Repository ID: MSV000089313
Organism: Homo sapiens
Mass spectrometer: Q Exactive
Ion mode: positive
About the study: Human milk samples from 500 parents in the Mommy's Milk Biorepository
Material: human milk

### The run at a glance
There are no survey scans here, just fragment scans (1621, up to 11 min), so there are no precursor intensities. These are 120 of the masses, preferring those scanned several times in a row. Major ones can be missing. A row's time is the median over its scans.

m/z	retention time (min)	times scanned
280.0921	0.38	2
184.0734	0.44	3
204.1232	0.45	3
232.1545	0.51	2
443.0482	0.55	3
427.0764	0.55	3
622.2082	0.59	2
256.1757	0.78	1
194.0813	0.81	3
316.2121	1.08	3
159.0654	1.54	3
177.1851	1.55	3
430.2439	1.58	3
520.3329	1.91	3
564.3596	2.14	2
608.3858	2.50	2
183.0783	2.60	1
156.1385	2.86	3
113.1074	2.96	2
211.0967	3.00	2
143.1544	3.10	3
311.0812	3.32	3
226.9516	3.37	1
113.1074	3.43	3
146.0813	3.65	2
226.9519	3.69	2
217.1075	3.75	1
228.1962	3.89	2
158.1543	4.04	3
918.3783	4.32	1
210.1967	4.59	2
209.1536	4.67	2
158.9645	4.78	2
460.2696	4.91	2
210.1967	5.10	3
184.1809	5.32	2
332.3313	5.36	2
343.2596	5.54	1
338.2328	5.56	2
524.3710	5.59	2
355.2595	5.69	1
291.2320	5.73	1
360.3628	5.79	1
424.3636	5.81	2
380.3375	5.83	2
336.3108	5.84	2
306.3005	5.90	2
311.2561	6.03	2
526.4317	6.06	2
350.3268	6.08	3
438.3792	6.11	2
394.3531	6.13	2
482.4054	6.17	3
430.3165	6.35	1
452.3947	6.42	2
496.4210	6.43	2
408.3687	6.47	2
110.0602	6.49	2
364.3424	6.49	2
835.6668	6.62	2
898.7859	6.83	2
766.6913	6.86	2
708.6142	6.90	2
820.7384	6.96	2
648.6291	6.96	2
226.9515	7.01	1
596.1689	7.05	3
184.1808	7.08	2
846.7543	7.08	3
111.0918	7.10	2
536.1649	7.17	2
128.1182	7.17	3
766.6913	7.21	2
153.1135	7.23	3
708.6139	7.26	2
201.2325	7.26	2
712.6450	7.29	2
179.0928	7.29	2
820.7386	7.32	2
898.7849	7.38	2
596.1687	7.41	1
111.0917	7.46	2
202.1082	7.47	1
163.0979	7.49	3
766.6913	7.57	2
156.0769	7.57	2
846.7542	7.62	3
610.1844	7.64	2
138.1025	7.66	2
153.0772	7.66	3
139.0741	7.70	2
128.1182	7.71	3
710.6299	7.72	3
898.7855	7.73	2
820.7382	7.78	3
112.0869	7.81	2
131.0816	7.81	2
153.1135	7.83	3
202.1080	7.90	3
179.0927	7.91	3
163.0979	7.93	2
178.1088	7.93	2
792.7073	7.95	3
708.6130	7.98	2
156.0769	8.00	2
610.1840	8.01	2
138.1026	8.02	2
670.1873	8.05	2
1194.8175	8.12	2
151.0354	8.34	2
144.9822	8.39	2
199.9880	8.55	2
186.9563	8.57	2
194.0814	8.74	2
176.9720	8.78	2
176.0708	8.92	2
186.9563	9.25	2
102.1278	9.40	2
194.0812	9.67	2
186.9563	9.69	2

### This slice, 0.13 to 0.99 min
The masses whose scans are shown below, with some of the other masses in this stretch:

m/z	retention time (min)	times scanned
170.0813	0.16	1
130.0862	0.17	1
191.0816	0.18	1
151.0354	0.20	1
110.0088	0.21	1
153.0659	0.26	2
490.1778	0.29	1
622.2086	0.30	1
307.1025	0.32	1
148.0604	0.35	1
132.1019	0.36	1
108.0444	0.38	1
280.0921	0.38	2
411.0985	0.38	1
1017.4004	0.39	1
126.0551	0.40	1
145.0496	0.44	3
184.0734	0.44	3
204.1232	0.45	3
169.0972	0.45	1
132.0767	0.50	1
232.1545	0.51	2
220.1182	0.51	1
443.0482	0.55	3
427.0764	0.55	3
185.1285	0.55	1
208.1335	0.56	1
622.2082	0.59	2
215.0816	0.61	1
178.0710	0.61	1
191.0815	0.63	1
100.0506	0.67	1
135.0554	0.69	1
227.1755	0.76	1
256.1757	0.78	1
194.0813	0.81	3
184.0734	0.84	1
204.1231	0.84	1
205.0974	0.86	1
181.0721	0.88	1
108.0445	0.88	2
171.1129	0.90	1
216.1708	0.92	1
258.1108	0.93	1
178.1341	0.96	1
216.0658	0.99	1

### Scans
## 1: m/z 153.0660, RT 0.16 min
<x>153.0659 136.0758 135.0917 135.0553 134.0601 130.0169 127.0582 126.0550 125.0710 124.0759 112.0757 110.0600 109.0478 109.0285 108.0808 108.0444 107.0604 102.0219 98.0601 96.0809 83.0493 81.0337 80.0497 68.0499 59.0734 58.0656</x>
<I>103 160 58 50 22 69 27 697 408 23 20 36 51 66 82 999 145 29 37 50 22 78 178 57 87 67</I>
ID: C7H9N2O2+; most likely C7H8N2O2 as [M+H]+. No structure assigned. Confidence 0.85.
Peak formulas, by exact mass:
  68.0499 C4H6N+ loss of C3H3NO2
  80.0497 C5H6N+ loss of C2H3NO2
  81.0337 C5H5O+ loss of C2H4N2O
  107.0604 C6H7N2+ loss of CH2O2
  108.0444 C6H6NO+ loss of CH3NO
  109.0285 C6H5O2+ loss of CH4N2
  125.0710 C6H9N2O+ loss of CO
  126.0550 C6H8NO2+ loss of HCN
  135.0553 C7H7N2O+ loss of H2O
  153.0659 C7H9N2O2+ precursor

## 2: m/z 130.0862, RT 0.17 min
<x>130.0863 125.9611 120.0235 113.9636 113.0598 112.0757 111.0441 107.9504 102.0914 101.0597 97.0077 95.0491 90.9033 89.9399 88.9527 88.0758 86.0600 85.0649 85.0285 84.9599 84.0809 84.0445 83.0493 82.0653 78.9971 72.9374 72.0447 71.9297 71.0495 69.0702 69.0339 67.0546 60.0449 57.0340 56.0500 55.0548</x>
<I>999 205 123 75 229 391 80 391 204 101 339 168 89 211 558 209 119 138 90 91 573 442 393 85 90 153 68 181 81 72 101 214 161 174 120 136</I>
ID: Composition C6H12NO2+; not identified further. Confidence 1.00.
Peak formulas, by exact mass:
  55.0548 C4H7+ loss of C2H5NO2
  56.0500 C3H6N+ loss of C3H6O2
  57.0340 C3H5O+ loss of C3H7NO
  60.0449 C2H6NO+ loss of C4H6O
  67.0546 C5H7+ loss of CH5NO2
  69.0339 C4H5O+ loss of C2H7NO
  69.0702 C5H9+ loss of CH3NO2
  71.0495 C4H7O+ loss of C2H5NO
  72.0447 C3H6NO+ loss of C3H6O
  82.0653 C5H8N+ loss of CH4O2
  83.0493 C5H7O+ loss of CH5NO
  84.0445 C4H6NO+ loss of C2H6O
  84.0809 C5H10N+ loss of CH2O2
  85.0285 C4H5O2+ loss of C2H7N
  85.0649 C5H9O+ loss of CH3NO
  86.0600 C4H8NO+ loss of C2H4O
  88.0758 C4H10NO+ loss of C2H2O
  95.0491 C6H7O+ loss of H2O + NH3
  101.0597 C5H9O2+ loss of CH3N
  102.0914 C5H12NO+ loss of CO
  112.0757 C6H10NO+ loss of H2O
  113.0598 C6H9O2+ loss of NH3
  130.0863 C6H12NO2+ precursor
Chance of each structure:
  Afegostat, OCC1CNCC(O)C1O as [M+H-H2O]+, p=26%
  Nipecotic acid, O=C(O)C1CCCNC1 as [M+H]+, p=12%
  2-aminocyclopentanecarboxylic acid, NC1CCCC1C(=O)O as [M+H]+, p=5%
  Isonipecotic acid, O=C(O)C1CCNCC1 as [M+H]+, p=3%
  not listed, p=54%

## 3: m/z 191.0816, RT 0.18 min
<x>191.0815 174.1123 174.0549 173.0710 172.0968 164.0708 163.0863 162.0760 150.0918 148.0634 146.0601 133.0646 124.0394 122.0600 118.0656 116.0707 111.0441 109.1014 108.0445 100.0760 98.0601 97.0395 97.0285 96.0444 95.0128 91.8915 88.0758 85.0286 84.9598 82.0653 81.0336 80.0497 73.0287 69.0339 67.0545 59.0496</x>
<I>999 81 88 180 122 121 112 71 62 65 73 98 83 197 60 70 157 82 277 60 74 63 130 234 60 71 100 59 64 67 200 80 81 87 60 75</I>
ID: Composition C10H11N2O2+; not identified further. Confidence 0.97.
Peak formulas, by exact mass:
  59.0496 C3H7O+
  67.0545 C5H7+
  69.0339 C4H5O+
  73.0287 C3H5O2+
  80.0497 C5H6N+
  81.0336 C5H5O+
  82.0653 C5H8N+
  85.0286 C4H5O2+
  95.0128 C5H3O2+ loss of C5H8N2
  96.0444 C5H6NO+ loss of C5H5NO
  97.0285 C5H5O2+ loss of C5H6N2
  97.0395 C4H5N2O+ loss of C6H6O
  98.0601 C5H8NO+ loss of C5H3NO
  108.0445 C6H6NO+ loss of C4H5NO
  111.0441 C6H7O2+ loss of C4H4N2
  118.0656 C8H8N+ loss of C2H3NO2
  122.0600 C7H8NO+ loss of C3H3NO
  124.0394 C6H6NO2+ loss of C4H5N
  133.0646 C9H9O+ loss of CH2N2O
  146.0601 C9H8NO+ loss of CH3NO
  148.0634 C8H8N2O+•
  163.0863 C9H11N2O+ loss of CO
  164.0708 C9H10NO2+ loss of HCN
  173.0710 C10H9N2O+ loss of H2O
  174.0549 C10H8NO2+ loss of NH3
  191.0815 C10H11N2O2+ precursor

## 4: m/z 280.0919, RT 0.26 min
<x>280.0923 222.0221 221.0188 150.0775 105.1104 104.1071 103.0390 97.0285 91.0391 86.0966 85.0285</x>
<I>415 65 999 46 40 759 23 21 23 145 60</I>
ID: [M+Na]+ of C8H20NO6P: Glycero-3-phosphocholine, C[N+](C)(C)CCOP(=O)([O-])OCC(O)CO. Confidence 0.97. Likely class: Glycerophospholipids.
Peak formulas, by exact mass:
  85.0285 C4H5O2+
  86.0966 C5H12N+
  104.1071 C5H14NO+ choline
  221.0188 C5H11NaO6P+ loss of C3H9N
  280.0923 C8H20NNaO6P+ precursor
Chance of each structure for C8H20NO6P [M+Na]+:
  Glycero-3-phosphocholine, C[N+](C)(C)CCOP(=O)([O-])OCC(O)CO, p=97%
  not listed, p=3%

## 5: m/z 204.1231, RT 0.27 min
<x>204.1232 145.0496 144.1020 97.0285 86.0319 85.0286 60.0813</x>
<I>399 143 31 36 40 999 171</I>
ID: Level 2: Acetylcarnitine | C9H18NO4 | [M]+ | CC(=O)OC(CC(=O)O)C[N+](C)(C)C. Class: Fatty Acyls.
Peak formulas, by exact mass:
  60.0813 C3H10N+ protonated trimethylamine
  85.0286 C4H5O2+ acylcarnitine marker
  144.1020 C7H14NO2+ loss of C2H4O2
  145.0496 C6H9O4+ loss of C3H9N
  204.1232 C9H18NO4+ precursor

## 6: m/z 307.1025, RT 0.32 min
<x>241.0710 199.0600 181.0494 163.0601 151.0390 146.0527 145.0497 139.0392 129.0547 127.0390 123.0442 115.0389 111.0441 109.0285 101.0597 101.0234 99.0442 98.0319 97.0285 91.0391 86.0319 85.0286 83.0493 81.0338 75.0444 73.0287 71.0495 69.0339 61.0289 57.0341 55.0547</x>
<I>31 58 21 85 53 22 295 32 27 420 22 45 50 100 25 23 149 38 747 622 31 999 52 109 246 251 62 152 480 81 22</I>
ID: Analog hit: Melibiose | OCC1OC(OCC2OC(O)C(O)C(O)C2O)C(O)C(O)C1O | [M+H-H2O]+ | delta -18.0106 | -H2O. 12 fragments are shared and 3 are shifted. Ion formula C12H19O9+. The formula is firmer than the structure.
Peak formulas, by exact mass:
  57.0341 C3H5O+
  61.0289 C2H5O2+
  69.0339 C4H5O+
  71.0495 C4H7O+
  73.0287 C3H5O2+
  81.0338 C5H5O+
  85.0286 C4H5O2+
  91.0391 C3H7O3+
  97.0285 C5H5O2+
  99.0442 C5H7O2+
  109.0285 C6H5O2+
  115.0389 C5H7O3+
  127.0390 C6H7O3+
  145.0497 C6H9O4+
  163.0601 C6H11O5+

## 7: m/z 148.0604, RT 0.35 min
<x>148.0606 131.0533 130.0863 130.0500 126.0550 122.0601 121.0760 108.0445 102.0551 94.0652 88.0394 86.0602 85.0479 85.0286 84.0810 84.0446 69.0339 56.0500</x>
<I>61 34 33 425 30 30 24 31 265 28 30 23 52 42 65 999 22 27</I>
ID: C5H9NO4, seen as [M+H]+. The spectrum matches glutamic acid, NC(CCC(=O)O)C(=O)O (MSI level 2).
Peak formulas, by exact mass:
  56.0500 C3H6N+ loss of C2H4O4
  84.0446 C4H6NO+ loss of CH2O2 + H2O
  85.0286 C4H5O2+ loss of CH5NO2
  102.0551 C4H8NO2+ loss of CH2O2
  130.0500 C5H8NO3+ loss of H2O
  148.0606 C5H10NO4+ precursor

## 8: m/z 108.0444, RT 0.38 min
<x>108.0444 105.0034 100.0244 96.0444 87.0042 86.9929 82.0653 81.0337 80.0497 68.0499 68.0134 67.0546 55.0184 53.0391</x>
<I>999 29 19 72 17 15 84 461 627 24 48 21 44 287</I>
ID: Composition C6H6NO+; not identified further. Confidence 0.99.
Peak formulas, by exact mass:
  53.0391 C4H5+ loss of C2HNO
  55.0184 C3H3O+ loss of C3H3N
  68.0134 C3H2NO+ loss of C3H4
  80.0497 C5H6N+ loss of CO
  81.0337 C5H5O+ loss of HCN
  108.0444 C6H6NO+ precursor
Chance of each structure:
  3-amino-4-hydroxycyclohexa-2,5-dien-1-one, NC1=CC(=O)C=CC1O as [M+H-H2O]+, p=18%
  Pyridine-3-carbaldehyde, O=Cc1cccnc1 as [M+H]+, p=5%
  not listed, p=77%

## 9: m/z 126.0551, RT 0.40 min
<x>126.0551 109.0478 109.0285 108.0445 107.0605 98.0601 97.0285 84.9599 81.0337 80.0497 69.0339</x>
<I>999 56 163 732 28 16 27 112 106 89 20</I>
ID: Composition C6H8NO2+; not identified further. Confidence 1.00. Likely class: Phenols.
Peak formulas, by exact mass:
  80.0497 C5H6N+ loss of CH2O2
  81.0337 C5H5O+ loss of CH3NO
  108.0445 C6H6NO+ loss of H2O
  109.0285 C6H5O2+ loss of NH3
  126.0551 C6H8NO2+ precursor

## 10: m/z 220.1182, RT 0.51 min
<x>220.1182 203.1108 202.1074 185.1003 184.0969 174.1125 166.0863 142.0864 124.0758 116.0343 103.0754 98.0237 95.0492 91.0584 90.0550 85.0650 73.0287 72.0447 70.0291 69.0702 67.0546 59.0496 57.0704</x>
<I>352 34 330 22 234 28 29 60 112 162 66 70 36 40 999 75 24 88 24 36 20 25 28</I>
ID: Level 2: pantothenic acid | C9H17NO5 | [M+H]+ | O=C(NCCC(=O)O)C(O)C(C)(C)CO.
Peak formulas, by exact mass:
  57.0704 C4H9+
  59.0496 C3H7O+
  67.0546 C5H7+
  69.0702 C5H9+
  70.0291 C3H4NO+
  72.0447 C3H6NO+
  73.0287 C3H5O2+
  85.0650 C5H9O+
  90.0550 C3H8NO2+
  95.0492 C6H7O+
  98.0237 C4H4NO2+
  103.0754 C5H11O2+
  116.0343 C4H6NO3+
  124.0758 C7H10NO+
  142.0864 C7H12NO2+ loss of C2H6O3
  166.0863 C9H12NO2+ loss of 3 H2O
  174.1125 C8H16NO3+ loss of CH2O2
  184.0969 C9H14NO3+ loss of 2 H2O
  202.1074 C9H16NO4+ loss of H2O
  220.1182 C9H18NO5+ precursor

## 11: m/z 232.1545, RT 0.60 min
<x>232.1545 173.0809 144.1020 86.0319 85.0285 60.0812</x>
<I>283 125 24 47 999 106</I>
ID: [M+H]+ of CAR 4:0, C11H21NO4; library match, given at the level the spectrum supports. Class: acylcarnitine.
Peak formulas, by exact mass:
  60.0812 C3H10N+
  85.0285 C4H5O2+
  144.1020 C7H14NO2+ loss of C4H8O2
  173.0809 C8H13O4+ loss of C3H9N
  232.1545 C11H22NO4+ precursor

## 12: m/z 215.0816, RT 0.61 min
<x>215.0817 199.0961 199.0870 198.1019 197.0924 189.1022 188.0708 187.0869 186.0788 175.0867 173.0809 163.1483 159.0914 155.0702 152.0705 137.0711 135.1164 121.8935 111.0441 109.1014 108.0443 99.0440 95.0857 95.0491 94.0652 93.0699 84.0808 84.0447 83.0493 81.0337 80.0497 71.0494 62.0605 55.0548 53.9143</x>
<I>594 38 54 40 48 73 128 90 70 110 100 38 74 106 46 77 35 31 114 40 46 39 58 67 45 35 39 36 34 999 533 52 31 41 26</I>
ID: Composition C12H11N2O2+; not identified further. Confidence 0.98.
Peak formulas, by exact mass:
  55.0548 C4H7+
  71.0494 C4H7O+
  80.0497 C5H6N+
  81.0337 C5H5O+
  94.0652 C6H8N+
  95.0491 C6H7O+
  108.0443 C6H6NO+
  111.0441 C6H7O2+
  159.0914 C10H11N2+ loss of C2O2
  187.0869 C11H11N2O+ loss of CO
  188.0708 C11H10NO2+ loss of HCN
  215.0817 C12H11N2O2+ precursor

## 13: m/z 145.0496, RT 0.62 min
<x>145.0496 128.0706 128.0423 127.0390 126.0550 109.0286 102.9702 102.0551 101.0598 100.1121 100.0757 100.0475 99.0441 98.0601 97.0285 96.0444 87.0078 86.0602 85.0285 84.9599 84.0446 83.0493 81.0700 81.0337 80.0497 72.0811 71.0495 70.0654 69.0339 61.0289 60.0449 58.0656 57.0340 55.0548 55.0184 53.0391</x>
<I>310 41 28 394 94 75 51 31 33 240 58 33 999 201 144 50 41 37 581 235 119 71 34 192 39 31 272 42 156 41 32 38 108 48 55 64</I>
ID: Composition C6H9O4+; not identified further. May be an in-source fragment. Confidence 1.00.
Peak formulas, by exact mass:
  53.0391 C4H5+ loss of C2H4O4
  55.0184 C3H3O+ loss of C3H6O3
  55.0548 C4H7+ loss of C2H2O4
  57.0340 C3H5O+ loss of C3H4O3
  61.0289 C2H5O2+ loss of C4H4O2
  69.0339 C4H5O+ loss of C2H4O3
  71.0495 C4H7O+ loss of C2H2O3
  81.0337 C5H5O+ loss of CH2O2 + H2O
  83.0493 C5H7O+ loss of CH2O3
  85.0285 C4H5O2+ loss of C2H4O2
  87.0078 C3H3O3+ loss of C3H6O
  97.0285 C5H5O2+ loss of CH4O2
  99.0441 C5H7O2+ loss of CH2O2
  109.0286 C6H5O2+ loss of 2 H2O
  127.0390 C6H7O3+ loss of H2O
  145.0496 C6H9O4+ precursor

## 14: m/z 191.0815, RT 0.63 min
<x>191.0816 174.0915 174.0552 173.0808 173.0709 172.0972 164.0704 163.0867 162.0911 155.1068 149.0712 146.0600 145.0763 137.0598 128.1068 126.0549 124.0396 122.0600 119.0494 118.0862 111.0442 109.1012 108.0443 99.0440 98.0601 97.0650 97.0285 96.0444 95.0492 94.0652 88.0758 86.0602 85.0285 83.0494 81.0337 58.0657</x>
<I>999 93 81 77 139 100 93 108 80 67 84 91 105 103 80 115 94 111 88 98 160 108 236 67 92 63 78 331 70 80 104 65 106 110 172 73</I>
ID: Composition C10H11N2O2+; not identified further. Confidence 0.97.
Peak formulas, by exact mass:
  81.0337 C5H5O+
  83.0494 C5H7O+
  85.0285 C4H5O2+
  86.0602 C4H8NO+
  94.0652 C6H8N+ loss of C4H3NO2
  95.0492 C6H7O+ loss of C4H4N2O
  96.0444 C5H6NO+ loss of C5H5NO
  97.0285 C5H5O2+ loss of C5H6N2
  97.0650 C6H9O+ loss of C4H2N2O
  98.0601 C5H8NO+ loss of C5H3NO
  99.0440 C5H7O2+ loss of C5H4N2
  108.0443 C6H6NO+ loss of C4H5NO
  111.0442 C6H7O2+ loss of C4H4N2
  119.0494 C8H7O+ loss of C2H4N2O
  122.0600 C7H8NO+ loss of C3H3NO
  124.0396 C6H6NO2+ loss of C4H5N
  126.0549 C6H8NO2+ loss of C4H3N
  137.0598 C8H9O2+ loss of C2H2N2
  145.0763 C9H9N2+ loss of CH2O2
  146.0600 C9H8NO+ loss of CH3NO
  149.0712 C8H9N2O+ loss of C2H2O
  163.0867 C9H11N2O+ loss of CO
  164.0704 C9H10NO2+ loss of HCN
  173.0709 C10H9N2O+ loss of H2O
  174.0552 C10H8NO2+ loss of NH3
  191.0816 C10H11N2O2+ precursor

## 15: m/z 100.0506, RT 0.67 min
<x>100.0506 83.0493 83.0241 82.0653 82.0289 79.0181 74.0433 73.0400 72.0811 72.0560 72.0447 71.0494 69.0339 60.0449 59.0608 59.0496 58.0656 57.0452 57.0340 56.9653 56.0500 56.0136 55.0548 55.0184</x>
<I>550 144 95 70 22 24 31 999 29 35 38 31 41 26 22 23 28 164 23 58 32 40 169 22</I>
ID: C3H6N3O+; most likely C3H5N3O as [M+H]+. No structure assigned. Confidence 0.98.
Peak formulas, by exact mass:
  57.0452 C2H5N2+ loss of HNCO
  73.0400 C2H5N2O+ loss of HCN
  83.0241 C3H3N2O+ loss of NH3
  100.0506 C3H6N3O+ precursor
Chance of each structure for C3H5N3O [M+H]+:
  cyanomethylurea, N#CCNC(N)=O, p=13%
  5-amino-1H-imidazol-4-ol, Nc1[nH]cnc1O, p=7%
  N=C1OC(=N)C1N (in silico), p=6%
  4-amino-1,3-dihydroimidazol-2-one, Nc1c[nH]c(=O)[nH]1, p=5%
  2,5-dihydro-1H-1,3,5-triazin-6-one, O=C1NC=NCN1, p=5%
  not listed, p=64%

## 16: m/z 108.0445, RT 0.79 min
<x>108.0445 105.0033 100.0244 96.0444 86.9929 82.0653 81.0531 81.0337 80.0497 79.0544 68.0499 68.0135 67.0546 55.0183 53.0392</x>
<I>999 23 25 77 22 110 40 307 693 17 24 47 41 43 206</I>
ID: Composition C6H6NO+; not identified further. Confidence 0.99.
Peak formulas, by exact mass:
  53.0392 C4H5+ loss of C2HNO
  55.0183 C3H3O+ loss of C3H3N
  68.0135 C3H2NO+ loss of C3H4
  80.0497 C5H6N+ loss of CO
  81.0337 C5H5O+ loss of HCN
  108.0445 C6H6NO+ precursor
Chance of each structure:
  3-amino-4-hydroxycyclohexa-2,5-dien-1-one, NC1=CC(=O)C=CC1O as [M+H-H2O]+, p=18%
  Pyridine-3-carbaldehyde, O=Cc1cccnc1 as [M+H]+, p=5%
  not listed, p=77%

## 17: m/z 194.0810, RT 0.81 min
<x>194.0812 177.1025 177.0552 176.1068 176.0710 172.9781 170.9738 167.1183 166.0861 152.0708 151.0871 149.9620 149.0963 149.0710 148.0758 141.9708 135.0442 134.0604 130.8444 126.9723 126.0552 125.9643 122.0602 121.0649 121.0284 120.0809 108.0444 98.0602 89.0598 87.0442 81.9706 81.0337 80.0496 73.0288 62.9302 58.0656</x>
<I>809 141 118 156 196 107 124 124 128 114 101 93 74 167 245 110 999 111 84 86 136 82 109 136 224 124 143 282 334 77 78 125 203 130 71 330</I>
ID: Composition C10H12NO3+; not identified further. Confidence 0.99.
Peak formulas, by exact mass:
  58.0656 C3H8N+
  73.0288 C3H5O2+
  80.0496 C5H6N+
  81.0337 C5H5O+
  87.0442 C4H7O2+
  89.0598 C4H9O2+
  98.0602 C5H8NO+ loss of C5H4O2
  108.0444 C6H6NO+ loss of C4H6O2
  120.0809 C8H10N+ loss of C2H2O3
  121.0284 C7H5O2+ loss of C3H7NO
  121.0649 C8H9O+ loss of C2H3NO2
  122.0602 C7H8NO+ loss of C3H4O2
  126.0552 C6H8NO2+ loss of C4H4O
  134.0604 C8H8NO+ loss of C2H4O2
  135.0442 C8H7O2+ loss of C2H5NO
  148.0758 C9H10NO+ loss of CH2O2
  152.0708 C8H10NO2+ loss of C2H2O
  166.0861 C9H12NO2+ loss of CO
  176.0710 C10H10NO2+ loss of H2O
  177.0552 C10H9O3+ loss of NH3
  194.0812 C10H12NO3+ precursor

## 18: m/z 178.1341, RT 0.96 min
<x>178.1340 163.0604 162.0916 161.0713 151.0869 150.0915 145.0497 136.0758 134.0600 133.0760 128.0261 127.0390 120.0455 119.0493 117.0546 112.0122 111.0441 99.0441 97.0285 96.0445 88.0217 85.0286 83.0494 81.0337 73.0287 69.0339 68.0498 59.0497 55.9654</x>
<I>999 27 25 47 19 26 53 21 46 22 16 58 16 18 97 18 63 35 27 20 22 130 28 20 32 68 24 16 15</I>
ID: Precursor loses C2H7N to 133.0760. By mass alone: 133.0760 C8H9N2+, 68.0498 C4H6N+. Formula: undetermined. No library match.

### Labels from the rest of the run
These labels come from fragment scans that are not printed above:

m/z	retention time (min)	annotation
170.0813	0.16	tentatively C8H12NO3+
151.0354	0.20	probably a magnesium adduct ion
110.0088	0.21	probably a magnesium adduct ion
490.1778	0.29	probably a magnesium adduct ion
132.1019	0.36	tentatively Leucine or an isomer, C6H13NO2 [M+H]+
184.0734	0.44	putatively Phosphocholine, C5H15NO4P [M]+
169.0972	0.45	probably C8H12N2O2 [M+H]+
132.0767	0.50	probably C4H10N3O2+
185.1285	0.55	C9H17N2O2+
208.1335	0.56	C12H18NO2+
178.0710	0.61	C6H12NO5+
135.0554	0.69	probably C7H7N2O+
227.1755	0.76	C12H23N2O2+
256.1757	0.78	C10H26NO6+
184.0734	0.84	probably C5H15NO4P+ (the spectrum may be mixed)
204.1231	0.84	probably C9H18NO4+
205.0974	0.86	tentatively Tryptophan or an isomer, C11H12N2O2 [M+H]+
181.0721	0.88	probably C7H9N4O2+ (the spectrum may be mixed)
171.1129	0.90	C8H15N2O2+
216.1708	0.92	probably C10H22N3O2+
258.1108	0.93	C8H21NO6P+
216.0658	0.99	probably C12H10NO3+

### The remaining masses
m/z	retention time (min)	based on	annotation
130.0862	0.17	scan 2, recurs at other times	C6H12NO2+ (perhaps background, or a peak's tail)
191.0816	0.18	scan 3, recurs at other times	C10H11N2O2+ (perhaps background, or a peak's tail)
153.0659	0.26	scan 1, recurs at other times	probably C7H8N2O2 [M+H]+ (perhaps background, or a peak's tail)
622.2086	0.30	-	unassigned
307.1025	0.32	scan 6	C12H19O9+
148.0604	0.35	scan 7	putatively glutamic acid, C5H9NO4 [M+H]+
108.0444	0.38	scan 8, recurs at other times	C6H6NO+ (perhaps background, or a peak's tail)
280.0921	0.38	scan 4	Glycero-3-phosphocholine, C8H20NO6P [M+Na]+
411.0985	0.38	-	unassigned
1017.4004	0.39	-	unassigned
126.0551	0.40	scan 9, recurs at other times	C6H8NO2+ (perhaps background, or a peak's tail)
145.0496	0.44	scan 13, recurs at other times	C6H9O4+ (perhaps background, or a peak's tail)
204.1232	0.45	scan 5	putatively Acetylcarnitine, C9H18NO4 [M]+
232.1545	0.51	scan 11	putatively CAR 4:0, C11H21NO4 [M+H]+
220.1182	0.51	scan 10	putatively pantothenic acid, C9H17NO5 [M+H]+
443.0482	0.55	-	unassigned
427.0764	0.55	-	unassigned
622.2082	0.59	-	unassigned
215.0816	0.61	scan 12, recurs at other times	C12H11N2O2+ (perhaps background, or a peak's tail)
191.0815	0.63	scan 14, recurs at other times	C10H11N2O2+ (perhaps background, or a peak's tail)
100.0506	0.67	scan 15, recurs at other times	probably C3H5N3O [M+H]+ (perhaps background, or a peak's tail)
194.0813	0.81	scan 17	C10H12NO3+
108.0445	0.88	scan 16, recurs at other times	C6H6NO+ (perhaps background, or a peak's tail)
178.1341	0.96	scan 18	unassigned